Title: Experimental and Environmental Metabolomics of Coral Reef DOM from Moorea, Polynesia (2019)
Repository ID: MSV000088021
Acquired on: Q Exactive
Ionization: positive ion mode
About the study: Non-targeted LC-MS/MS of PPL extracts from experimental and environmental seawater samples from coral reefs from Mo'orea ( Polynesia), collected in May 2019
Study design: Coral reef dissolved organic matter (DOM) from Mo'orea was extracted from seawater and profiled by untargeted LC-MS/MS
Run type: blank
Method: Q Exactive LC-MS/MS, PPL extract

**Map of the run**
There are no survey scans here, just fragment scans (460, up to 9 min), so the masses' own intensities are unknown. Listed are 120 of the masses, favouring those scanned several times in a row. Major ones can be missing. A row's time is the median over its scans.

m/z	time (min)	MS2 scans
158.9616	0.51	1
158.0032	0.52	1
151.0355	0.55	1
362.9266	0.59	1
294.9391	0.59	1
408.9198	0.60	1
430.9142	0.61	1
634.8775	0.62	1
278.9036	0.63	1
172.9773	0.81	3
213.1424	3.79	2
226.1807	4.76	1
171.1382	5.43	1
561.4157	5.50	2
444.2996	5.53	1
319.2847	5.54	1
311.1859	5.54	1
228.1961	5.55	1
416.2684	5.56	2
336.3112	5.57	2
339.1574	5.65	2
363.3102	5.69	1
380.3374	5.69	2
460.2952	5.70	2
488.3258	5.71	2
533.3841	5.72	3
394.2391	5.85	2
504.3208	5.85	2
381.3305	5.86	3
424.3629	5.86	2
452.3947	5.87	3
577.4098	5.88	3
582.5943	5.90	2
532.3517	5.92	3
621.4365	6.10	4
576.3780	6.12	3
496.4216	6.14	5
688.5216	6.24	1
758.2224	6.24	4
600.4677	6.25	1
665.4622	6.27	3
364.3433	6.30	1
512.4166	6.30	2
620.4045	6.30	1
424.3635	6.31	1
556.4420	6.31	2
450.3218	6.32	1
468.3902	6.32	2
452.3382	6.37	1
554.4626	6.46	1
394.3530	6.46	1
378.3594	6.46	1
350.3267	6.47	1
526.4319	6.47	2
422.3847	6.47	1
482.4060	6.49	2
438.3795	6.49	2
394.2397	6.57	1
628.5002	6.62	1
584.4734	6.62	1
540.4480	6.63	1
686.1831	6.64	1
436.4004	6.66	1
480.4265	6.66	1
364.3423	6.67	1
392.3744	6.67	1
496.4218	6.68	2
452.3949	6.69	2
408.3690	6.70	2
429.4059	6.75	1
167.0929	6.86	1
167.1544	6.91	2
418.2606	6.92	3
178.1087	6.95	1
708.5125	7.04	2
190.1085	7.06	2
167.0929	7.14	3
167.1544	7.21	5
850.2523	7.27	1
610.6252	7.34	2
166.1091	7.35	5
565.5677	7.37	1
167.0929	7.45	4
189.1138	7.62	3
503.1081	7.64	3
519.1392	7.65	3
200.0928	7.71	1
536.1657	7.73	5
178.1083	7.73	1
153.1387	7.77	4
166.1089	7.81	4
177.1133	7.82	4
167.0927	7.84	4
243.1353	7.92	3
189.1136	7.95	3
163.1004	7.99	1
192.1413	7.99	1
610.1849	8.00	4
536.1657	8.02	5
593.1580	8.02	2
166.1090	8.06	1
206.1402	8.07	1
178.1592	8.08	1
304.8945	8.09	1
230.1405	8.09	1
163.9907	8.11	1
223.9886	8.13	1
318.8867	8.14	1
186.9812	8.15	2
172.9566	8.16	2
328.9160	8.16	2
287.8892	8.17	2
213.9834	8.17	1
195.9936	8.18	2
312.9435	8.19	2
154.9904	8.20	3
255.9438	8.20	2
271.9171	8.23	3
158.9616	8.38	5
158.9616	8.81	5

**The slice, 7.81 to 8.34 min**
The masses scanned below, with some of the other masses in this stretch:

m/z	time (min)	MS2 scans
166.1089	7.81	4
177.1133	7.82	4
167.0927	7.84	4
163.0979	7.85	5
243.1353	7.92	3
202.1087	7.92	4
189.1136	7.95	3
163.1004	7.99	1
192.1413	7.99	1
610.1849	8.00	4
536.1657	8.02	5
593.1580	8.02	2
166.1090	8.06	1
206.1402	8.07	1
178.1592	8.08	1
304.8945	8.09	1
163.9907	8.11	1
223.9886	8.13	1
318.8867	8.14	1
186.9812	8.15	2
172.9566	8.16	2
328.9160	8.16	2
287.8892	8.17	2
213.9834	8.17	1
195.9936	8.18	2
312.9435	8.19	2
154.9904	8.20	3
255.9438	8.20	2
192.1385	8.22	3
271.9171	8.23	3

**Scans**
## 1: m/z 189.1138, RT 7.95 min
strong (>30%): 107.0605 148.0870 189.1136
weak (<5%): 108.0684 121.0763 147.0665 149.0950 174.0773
The ion is C10H13N4+.
Assigned peaks:
  189.1136 precursor
  148.0870 C8H10N3+ (loss of C2H3N)
  107.0605 C6H7N2+ (loss of C4H6N2)

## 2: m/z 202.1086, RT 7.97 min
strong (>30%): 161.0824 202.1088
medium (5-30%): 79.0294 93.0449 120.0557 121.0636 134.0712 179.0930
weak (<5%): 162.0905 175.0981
The ion is C10H12N5+.
Assigned peaks:
  202.1088 precursor
  175.0981 C9H11N4+ (loss of HCN)
  161.0824 C8H9N4+ (loss of C2H3N)
  134.0712 C7H8N3+ (loss of C3H4N2)
  120.0557 C6H6N3+ (loss of C4H6N2)
  93.0449 C5H5N2+
  79.0294 C4H3N2+

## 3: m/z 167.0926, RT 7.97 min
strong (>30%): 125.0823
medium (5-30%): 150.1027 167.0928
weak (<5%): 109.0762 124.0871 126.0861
C7H11N4O+; most likely C7H10N4O as [M+H]+. No structure assigned. Class: Organonitrogen compounds.
Chance of each structure for C7H10N4O [M+H]+:
  CC(=O)Nc1nc(C)nc(C)n1 (in silico) 0.06
  CC(=O)Nc1nnc(C)c(C)n1 (in silico) 0.05
  N-[6-(methylamino)pyrimidin-4-yl]acetamide, CNc1cc(NC(C)=O)ncn1 0.04
  none of these 0.85
Assigned peaks:
  167.0928 precursor
  125.0823 C5H9N4+ (loss of C2H2O)

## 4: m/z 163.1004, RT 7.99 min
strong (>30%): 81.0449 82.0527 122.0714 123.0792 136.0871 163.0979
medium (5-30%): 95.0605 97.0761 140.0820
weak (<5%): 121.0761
The ion is C8H11N4+.
Assigned peaks:
  163.0979 precursor
  136.0871 C7H10N3+ (loss of HCN)
  123.0792 C6H9N3+•
  122.0714 C6H8N3+ (loss of C2H3N)
  97.0761 C5H9N2+ (loss of C3H2N2)
  95.0605 C5H7N2+ (loss of C3H4N2)
  81.0449 C4H5N2+ (loss of C4H6N2)

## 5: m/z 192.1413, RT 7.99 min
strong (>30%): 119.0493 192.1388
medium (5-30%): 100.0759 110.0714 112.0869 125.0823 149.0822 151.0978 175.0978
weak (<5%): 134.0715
The ion is C12H18NO+.
Assigned peaks:
  192.1388 precursor
  119.0493 C8H7O+ (loss of C4H11N)
  100.0759 C5H10NO+ (loss of C7H8)

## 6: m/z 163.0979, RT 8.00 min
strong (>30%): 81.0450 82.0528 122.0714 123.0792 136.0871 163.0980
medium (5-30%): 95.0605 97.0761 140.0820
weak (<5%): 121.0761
The ion is C8H11N4+.
Assigned peaks:
  163.0980 precursor
  136.0871 C7H10N3+ (loss of HCN)
  123.0792 C6H9N3+•
  122.0714 C6H8N3+ (loss of C2H3N)
  97.0761 C5H9N2+ (loss of C3H2N2)
  95.0605 C5H7N2+ (loss of C3H4N2)
  81.0450 C4H5N2+ (loss of C4H6N2)

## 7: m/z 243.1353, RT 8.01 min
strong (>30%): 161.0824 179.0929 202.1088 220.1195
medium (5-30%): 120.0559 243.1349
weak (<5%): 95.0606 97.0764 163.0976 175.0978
The ion is C12H15N6+. This ion alone may not settle the call.
Assigned peaks:
  243.1349 precursor
  202.1088 C10H12N5+ (loss of C2H3N)
  161.0824 C8H9N4+ (loss of C4H6N2)
  120.0559 C6H6N3+
  97.0764 C5H9N2+

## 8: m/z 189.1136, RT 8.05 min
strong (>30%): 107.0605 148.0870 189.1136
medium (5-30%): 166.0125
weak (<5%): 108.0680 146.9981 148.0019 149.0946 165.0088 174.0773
The ion is C10H13N4+.
Assigned peaks:
  189.1136 precursor
  148.0870 C8H10N3+ (loss of C2H3N)
  107.0605 C6H7N2+ (loss of C4H6N2)

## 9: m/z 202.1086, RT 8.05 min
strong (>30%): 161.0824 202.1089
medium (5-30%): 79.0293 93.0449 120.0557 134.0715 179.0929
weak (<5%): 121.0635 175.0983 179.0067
The ion is C10H12N5+.
Assigned peaks:
  202.1089 precursor
  175.0983 C9H11N4+ (loss of HCN)
  161.0824 C8H9N4+ (loss of C2H3N)
  134.0715 C7H8N3+ (loss of C3H4N2)
  120.0557 C6H6N3+ (loss of C4H6N2)
  93.0449 C5H5N2+
  79.0293 C4H3N2+

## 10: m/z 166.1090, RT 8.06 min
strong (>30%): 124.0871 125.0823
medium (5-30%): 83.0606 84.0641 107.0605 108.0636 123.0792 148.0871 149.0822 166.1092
The ion is C7H12N5+.
Assigned peaks:
  166.1092 precursor
  149.0822 C7H9N4+ (loss of NH3)
  125.0823 C5H9N4+ (loss of C2H3N)
  124.0871 C6H10N3+ (loss of CH2N2)
  107.0605 C6H7N2+ (loss of CH5N3)
  83.0606 C4H7N2+ (loss of C3H5N3)

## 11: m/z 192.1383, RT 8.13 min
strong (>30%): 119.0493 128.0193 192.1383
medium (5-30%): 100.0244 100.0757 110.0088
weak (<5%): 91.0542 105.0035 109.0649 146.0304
The ion is C12H18NO+. Class: Benzene and substituted derivatives.
Assigned peaks:
  192.1383 precursor
  119.0493 C8H7O+ (loss of C4H11N)
  100.0757 C5H10NO+ (loss of C7H8)

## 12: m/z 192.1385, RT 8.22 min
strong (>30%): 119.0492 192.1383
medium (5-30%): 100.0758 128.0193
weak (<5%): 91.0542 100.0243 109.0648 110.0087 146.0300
The ion is C12H18NO+. Class: Benzene and substituted derivatives.
Assigned peaks:
  192.1383 precursor
  119.0492 C8H7O+ (loss of C4H11N)
  100.0758 C5H10NO+ (loss of C7H8)

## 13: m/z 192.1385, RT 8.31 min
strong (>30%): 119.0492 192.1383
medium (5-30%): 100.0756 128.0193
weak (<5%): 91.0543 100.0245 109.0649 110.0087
The ion is C12H18NO+. Class: Benzene and substituted derivatives.
Assigned peaks:
  192.1383 precursor
  119.0492 C8H7O+ (loss of C4H11N)
  100.0756 C5H10NO+ (loss of C7H8)

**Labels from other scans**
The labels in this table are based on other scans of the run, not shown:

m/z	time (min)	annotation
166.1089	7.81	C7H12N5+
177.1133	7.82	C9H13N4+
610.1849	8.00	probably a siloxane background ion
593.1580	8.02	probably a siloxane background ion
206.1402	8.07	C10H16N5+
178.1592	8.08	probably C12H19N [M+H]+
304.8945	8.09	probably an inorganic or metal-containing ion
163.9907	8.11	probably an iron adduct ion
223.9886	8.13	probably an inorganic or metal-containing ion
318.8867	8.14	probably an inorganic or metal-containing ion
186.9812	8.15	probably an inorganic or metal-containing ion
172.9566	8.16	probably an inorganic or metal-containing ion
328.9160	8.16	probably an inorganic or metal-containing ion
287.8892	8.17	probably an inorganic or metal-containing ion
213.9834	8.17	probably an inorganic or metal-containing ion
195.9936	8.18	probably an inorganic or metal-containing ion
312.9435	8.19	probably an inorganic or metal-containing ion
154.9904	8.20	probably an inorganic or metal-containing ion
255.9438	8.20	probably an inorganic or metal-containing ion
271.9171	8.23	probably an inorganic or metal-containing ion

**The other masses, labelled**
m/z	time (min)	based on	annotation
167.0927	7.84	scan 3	probably C7H10N4O [M+H]+
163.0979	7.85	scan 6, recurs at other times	C8H11N4+ (perhaps background, or a peak's tail)
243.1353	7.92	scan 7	probably C12H15N6+
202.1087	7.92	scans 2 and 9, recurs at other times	C10H12N5+ (perhaps background, or a peak's tail)
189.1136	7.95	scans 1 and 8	C10H13N4+
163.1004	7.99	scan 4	C8H11N4+
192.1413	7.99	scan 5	C12H18NO+
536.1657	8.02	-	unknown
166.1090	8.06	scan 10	C7H12N5+
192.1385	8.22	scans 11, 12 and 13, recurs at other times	C12H18NO+ (perhaps background, or a peak's tail)